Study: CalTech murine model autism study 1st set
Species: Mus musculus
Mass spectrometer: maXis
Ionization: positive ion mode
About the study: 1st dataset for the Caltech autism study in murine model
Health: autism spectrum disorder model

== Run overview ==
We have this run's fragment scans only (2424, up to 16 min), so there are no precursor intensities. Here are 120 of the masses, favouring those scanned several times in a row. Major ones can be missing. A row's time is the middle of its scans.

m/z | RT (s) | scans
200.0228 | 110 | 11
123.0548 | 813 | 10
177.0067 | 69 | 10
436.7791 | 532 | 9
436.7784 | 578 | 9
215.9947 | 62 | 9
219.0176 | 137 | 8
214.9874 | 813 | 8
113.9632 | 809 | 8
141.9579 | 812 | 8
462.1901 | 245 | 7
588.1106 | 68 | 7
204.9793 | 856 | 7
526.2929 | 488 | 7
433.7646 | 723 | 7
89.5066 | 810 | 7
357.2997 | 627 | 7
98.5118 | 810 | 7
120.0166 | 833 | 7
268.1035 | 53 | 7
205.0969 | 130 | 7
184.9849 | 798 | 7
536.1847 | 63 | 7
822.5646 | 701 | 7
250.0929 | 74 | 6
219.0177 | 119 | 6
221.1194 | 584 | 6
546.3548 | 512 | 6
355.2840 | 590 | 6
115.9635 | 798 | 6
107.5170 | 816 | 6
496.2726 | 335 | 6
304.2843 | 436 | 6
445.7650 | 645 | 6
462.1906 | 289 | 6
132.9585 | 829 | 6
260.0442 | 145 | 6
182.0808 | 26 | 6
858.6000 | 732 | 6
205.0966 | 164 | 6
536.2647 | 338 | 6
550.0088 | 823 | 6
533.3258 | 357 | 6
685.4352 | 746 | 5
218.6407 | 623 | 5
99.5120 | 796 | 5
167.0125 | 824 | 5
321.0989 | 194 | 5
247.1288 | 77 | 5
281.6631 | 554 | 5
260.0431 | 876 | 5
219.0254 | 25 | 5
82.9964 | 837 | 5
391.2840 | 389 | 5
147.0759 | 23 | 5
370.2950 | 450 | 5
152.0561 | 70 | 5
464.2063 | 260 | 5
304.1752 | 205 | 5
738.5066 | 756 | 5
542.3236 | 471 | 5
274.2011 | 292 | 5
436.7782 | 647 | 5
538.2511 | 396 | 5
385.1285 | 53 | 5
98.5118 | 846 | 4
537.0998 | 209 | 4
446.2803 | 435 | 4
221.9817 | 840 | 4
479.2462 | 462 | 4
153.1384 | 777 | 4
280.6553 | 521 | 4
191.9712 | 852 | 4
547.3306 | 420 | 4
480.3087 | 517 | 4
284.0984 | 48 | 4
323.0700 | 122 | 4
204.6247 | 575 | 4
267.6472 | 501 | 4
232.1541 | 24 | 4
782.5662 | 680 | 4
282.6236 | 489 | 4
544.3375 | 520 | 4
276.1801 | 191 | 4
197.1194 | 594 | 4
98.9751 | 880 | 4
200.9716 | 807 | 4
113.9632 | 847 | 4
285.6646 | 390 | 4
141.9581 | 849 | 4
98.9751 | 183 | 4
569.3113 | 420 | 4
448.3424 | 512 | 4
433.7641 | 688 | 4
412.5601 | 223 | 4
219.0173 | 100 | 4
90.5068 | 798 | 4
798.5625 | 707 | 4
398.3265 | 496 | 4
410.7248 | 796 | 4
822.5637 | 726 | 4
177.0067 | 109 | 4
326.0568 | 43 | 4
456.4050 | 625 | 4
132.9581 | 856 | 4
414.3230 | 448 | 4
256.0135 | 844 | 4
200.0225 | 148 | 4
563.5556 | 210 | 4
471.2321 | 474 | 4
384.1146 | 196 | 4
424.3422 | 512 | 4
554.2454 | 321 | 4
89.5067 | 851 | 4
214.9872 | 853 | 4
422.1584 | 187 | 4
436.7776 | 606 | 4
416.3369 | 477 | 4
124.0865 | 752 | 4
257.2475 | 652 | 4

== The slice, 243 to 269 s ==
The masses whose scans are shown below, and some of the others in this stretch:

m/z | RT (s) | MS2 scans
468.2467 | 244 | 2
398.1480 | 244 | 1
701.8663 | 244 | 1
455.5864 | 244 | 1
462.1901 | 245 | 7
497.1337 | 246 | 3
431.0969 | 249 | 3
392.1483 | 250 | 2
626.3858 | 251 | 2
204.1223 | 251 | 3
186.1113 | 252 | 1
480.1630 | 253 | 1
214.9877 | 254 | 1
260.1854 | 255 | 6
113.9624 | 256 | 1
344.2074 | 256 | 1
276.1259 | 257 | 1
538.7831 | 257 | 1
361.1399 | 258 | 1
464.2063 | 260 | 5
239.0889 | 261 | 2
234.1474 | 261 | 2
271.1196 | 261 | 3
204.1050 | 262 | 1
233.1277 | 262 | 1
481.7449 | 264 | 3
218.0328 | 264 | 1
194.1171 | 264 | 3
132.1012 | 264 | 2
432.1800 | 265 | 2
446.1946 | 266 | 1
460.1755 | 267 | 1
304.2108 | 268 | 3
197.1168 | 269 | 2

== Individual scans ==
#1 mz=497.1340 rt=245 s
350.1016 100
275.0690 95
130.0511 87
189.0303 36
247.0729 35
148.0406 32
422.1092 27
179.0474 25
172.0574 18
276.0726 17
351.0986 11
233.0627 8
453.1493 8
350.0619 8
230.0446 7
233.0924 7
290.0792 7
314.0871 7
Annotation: C20H25N4O9S+; most likely C20H24N4O9S as [M+H]+. No structure assigned.
Peak formulas, by exact mass:
- 422.1092: C14H22N4O9S+•
- 350.1016: C12H20N3O7S+
- 314.0871: C13H16NO8+
- 233.0924: C12H13N2O3+
- 233.0627: C13H13O2S+
- 172.0574: C5H8N4O3+•
- 130.0511: C8H6N2+•

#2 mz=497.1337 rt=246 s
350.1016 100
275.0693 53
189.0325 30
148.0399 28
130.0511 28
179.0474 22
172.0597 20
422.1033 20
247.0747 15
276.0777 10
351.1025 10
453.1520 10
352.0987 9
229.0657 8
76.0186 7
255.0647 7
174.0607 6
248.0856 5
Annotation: C20H25N4O9S+; most likely C20H24N4O9S as [M+H]+. No structure assigned.
Peak formulas, by exact mass:
- 350.1016: C12H20N3O7S+
- 276.0777: C13H14N3O2S+
- 229.0657: C5H13N2O8+
- 172.0597: C7H10NO4+
- 148.0399: C8H6NO2+
- 130.0511: C8H6N2+•

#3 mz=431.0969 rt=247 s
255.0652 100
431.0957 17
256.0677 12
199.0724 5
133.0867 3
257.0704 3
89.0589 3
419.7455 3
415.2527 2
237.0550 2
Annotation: Ion formula probably C21H19O10+. A better scan would help confirm this.
Peak formulas, by exact mass:
- 431.0957: C21H19O10+ precursor
- 255.0652: C15H11O4+

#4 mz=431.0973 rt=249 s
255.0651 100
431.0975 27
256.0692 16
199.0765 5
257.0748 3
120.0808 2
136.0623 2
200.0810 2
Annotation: Ion formula probably C21H19O10+. A better scan would help confirm this.
Peak formulas, by exact mass:
- 431.0975: C21H19O10+ precursor
- 255.0651: C15H11O4+

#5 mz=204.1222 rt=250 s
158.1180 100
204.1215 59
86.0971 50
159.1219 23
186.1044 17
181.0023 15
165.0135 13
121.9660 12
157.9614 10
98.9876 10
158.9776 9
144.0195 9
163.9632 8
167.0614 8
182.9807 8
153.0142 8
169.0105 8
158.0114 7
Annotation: The ion is C9H18NO4+.
Peak formulas, by exact mass:
- 204.1215: C9H18NO4+ precursor
- 158.1180: C8H16NO2+
- 86.0971: C5H12N+

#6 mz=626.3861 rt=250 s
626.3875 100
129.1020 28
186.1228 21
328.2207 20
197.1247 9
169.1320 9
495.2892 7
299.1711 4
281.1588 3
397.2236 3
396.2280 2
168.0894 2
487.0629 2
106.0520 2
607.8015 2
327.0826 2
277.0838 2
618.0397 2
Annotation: Ion formula probably C29H52N7O8+.
Peak formulas, by exact mass:
- 626.3875: C29H52N7O8+ precursor
- 495.2892: C23H39N6O6+
- 299.1711: C13H23N4O4+
- 197.1247: C5H17N4O4+
- 186.1228: C8H16N3O2+
- 129.1020: C6H13N2O+

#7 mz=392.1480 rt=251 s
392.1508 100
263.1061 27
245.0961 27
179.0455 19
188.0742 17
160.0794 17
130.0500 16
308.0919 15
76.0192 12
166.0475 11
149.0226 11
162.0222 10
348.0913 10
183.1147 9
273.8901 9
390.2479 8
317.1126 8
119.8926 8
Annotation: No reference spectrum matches. No formula scored well. Precursor loses C5H7NO3 to 263.1061. Fragments with one fitting formula: 130.0500 C5H8NO3+.

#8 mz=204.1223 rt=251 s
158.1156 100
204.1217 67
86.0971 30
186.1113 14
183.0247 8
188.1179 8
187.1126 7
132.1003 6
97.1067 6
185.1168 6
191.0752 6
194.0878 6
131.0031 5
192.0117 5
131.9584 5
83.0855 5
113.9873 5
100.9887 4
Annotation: The ion is C9H18NO4+. A better scan would help confirm this.

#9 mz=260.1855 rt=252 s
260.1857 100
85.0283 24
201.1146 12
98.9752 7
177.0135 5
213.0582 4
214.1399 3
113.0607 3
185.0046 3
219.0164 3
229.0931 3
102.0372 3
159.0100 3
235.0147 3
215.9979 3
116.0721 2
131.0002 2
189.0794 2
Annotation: The ion is C13H26NO4+.

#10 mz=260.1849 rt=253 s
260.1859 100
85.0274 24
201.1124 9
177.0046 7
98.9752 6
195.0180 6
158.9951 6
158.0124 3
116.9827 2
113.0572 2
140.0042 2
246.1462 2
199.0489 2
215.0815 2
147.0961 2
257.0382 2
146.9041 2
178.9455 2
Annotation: The ion is C13H26NO4+.
Peak formulas, by exact mass:
- 260.1859: C13H26NO4+ precursor
- 201.1124: C10H17O4+
- 85.0274: C4H5O2+

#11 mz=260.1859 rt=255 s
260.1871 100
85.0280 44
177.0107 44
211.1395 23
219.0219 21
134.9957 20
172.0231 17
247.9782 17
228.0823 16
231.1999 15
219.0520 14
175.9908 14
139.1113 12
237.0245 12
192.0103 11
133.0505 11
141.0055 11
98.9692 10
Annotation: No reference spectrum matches. No formula scored well. Fragments with one fitting formula: 85.0280 C4H5O2+.

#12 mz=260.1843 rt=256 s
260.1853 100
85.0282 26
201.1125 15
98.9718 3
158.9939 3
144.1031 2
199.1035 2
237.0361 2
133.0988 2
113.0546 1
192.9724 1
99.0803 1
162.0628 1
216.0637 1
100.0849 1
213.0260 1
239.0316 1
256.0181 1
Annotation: The ion is C13H26NO4+. Likely class: Fatty Acyls.
Peak formulas, by exact mass:
- 260.1853: C13H26NO4+ precursor
- 201.1125: C10H17O4+
- 99.0803: C6H11O+
- 85.0282: C4H5O2+

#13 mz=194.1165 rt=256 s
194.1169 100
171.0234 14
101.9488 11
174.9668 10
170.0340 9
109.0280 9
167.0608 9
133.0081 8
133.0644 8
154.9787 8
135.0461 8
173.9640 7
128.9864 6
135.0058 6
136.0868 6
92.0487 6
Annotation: Ion formula probably C11H16NO2+. A better scan would help confirm this.

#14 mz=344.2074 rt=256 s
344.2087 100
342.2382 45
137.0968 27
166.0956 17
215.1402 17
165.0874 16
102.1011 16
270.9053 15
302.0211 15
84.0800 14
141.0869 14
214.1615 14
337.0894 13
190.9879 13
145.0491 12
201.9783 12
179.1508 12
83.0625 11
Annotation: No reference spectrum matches. No formula scored well. Fragments with one fitting formula: 102.1011 C4H12N3+, 84.0800 C5H10N+. Possible markers: 84.0800 (lysine or pipecolate immonium).

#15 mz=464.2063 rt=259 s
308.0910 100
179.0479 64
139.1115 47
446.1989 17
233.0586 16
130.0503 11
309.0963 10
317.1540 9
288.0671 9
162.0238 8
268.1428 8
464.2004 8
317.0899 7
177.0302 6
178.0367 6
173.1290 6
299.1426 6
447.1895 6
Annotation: [M+H]+ of C19H33N3O8S; probably 4-hydroxynonenal glutathione, CCCCCC(O)C(CC=O)SCC(NC(=O)CCC(N)C(=O)O)C(=O)NCC(=O)O or a near isomer. Likely class: Carboxylic acids and derivatives.
Peak formulas, by exact mass:
- 464.2004: C19H34N3O8S+ precursor
- 308.0910: C10H18N3O6S+
- 268.1428: C16H18N3O+
- 173.1290: C8H17N2O2+
- 139.1115: C9H15O+
- 130.0503: C5H8NO3+

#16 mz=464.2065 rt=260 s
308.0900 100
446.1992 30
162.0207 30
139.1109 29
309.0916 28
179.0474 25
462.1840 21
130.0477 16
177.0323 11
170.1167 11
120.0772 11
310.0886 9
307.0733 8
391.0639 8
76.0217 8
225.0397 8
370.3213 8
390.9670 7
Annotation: [M+H]+ of C19H33N3O8S; a weak lead is 4-hydroxynonenal glutathione, CCCCCC(O)C(CC=O)SCC(NC(=O)CCC(N)C(=O)O)C(=O)NCC(=O)O or something close to it.
Candidates for C19H33N3O8S [M+H]+, with the chance of each:
- 21% GSHNA, CCCCCC1OC(O)CC1SCC(NC(=O)CCC(N)C(=O)O)C(=O)NCC(=O)O
- 21% 4-hydroxynonenal glutathione, CCCCCC(O)C(CC=O)SCC(NC(=O)CCC(N)C(=O)O)C(=O)NCC(=O)O
- 58% none of these
Peak formulas, by exact mass:
- 308.0900: C10H18N3O6S+
- 225.0397: C10H9O6+
- 170.1167: C9H16NO2+
- 139.1109: C9H15O+
- 120.0772: C3H10N3O2+
- 76.0217: C2H6NS+

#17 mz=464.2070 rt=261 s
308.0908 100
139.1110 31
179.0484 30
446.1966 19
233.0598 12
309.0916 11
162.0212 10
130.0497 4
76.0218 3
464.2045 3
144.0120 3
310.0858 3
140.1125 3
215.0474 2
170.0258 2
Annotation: [M+H]+ of C19H33N3O8S; probably 4-hydroxynonenal glutathione, CCCCCC(O)C(CC=O)SCC(NC(=O)CCC(N)C(=O)O)C(=O)NCC(=O)O or a near isomer. Likely class: Carboxylic acids and derivatives.
Peak formulas, by exact mass:
- 464.2045: C19H34N3O8S+ precursor
- 446.1966: C19H32N3O7S+
- 308.0908: C10H18N3O6S+
- 162.0212: C5H8NO3S+
- 139.1110: C9H15O+

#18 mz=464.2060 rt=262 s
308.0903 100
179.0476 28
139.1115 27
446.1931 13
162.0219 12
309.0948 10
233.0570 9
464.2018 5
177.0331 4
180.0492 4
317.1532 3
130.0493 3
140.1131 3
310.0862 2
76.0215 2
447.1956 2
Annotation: [M+H]+ of C19H33N3O8S; probably 4-hydroxynonenal glutathione, CCCCCC(O)C(CC=O)SCC(NC(=O)CCC(N)C(=O)O)C(=O)NCC(=O)O or a near isomer.
Peak formulas, by exact mass:
- 464.2018: C19H34N3O8S+ precursor
- 446.1931: C19H32N3O7S+
- 308.0903: C10H18N3O6S+
- 233.0570: C8H13N2O4S+
- 162.0219: C5H8NO3S+
- 139.1115: C9H15O+

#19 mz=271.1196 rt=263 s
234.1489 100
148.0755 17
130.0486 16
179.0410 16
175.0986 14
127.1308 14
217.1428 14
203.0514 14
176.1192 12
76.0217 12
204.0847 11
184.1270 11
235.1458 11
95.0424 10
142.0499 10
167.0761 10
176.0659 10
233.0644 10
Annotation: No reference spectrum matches. No formula scored well.

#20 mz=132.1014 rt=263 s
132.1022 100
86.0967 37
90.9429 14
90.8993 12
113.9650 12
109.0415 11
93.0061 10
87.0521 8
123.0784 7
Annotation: C6H14NO2+; most likely C6H13NO2 as [M+H]+. No structure assigned.

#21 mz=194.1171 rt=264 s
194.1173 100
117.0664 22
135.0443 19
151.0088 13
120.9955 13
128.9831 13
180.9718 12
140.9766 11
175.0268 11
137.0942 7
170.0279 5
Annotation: Ion formula probably C11H16NO2+.

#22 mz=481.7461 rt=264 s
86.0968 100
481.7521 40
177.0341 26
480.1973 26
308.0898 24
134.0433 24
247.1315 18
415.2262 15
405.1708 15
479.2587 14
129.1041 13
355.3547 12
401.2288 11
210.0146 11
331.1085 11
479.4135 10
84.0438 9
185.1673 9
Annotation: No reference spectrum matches. No formula scored well. Fragments with one fitting formula: 86.0968 C5H12N+, 84.0438 C4H6NO+. Possible markers: 86.0968 (leucine or isoleucine immonium).

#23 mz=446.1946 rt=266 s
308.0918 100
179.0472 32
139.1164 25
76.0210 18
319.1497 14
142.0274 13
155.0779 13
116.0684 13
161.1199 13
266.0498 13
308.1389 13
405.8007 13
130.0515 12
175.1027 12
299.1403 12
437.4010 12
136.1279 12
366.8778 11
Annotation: Ion formula probably C19H32N3O7S+. Another ion of the same compound would help confirm this.
Peak formulas, by exact mass:
- 319.1497: C13H23N2O7+
- 308.1389: C18H18N3O2+
- 299.1403: C14H23N2O3S+
- 179.0472: C5H11N2O3S+
- 161.1199: C11H15N+•
- 130.0515: C8H6N2+•
- 76.0210: C2H6NS+

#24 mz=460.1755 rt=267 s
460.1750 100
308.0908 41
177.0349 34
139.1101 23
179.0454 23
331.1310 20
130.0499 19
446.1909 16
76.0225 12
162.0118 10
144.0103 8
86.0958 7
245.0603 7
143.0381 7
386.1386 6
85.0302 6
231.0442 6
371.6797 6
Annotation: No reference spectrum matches. No formula scored well. Precursor loses C5H7NO3 to 331.1310. Fragments with one fitting formula: 130.0499 C5H8NO3+, 86.0958 C5H12N+. Possible markers: 86.0958 (leucine or isoleucine immonium).

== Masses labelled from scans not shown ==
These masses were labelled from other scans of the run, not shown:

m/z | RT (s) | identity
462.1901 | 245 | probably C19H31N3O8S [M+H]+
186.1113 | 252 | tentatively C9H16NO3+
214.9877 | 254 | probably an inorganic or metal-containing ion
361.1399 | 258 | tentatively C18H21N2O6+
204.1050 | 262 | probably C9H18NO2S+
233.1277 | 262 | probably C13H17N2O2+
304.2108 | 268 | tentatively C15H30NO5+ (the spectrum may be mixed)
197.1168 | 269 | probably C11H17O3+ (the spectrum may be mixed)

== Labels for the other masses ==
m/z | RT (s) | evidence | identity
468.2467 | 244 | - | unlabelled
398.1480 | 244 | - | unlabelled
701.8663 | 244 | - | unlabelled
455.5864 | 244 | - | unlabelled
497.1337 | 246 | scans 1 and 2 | probably C20H24N4O9S [M+H]+
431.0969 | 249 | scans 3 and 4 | tentatively C21H19O10+
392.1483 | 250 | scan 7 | unlabelled
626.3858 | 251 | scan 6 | tentatively C29H52N7O8+
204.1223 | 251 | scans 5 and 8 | C9H18NO4+
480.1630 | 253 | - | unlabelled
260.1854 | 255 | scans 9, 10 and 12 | probably C13H26NO4+
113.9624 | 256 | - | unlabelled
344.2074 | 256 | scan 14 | unlabelled
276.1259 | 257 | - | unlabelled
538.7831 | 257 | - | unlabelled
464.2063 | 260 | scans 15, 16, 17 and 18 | likely 4-hydroxynonenal glutathione or an isomer, C19H33N3O8S [M+H]+
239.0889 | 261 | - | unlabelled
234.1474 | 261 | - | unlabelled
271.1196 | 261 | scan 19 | unlabelled
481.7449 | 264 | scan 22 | unlabelled
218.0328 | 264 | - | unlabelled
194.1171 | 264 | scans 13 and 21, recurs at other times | tentatively C11H16NO2+ (perhaps background, or a peak's tail)
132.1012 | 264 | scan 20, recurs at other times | probably C6H13NO2 [M+H]+ (perhaps background, or a peak's tail)
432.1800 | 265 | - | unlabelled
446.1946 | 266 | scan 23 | tentatively C19H32N3O7S+
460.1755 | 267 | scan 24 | unlabelled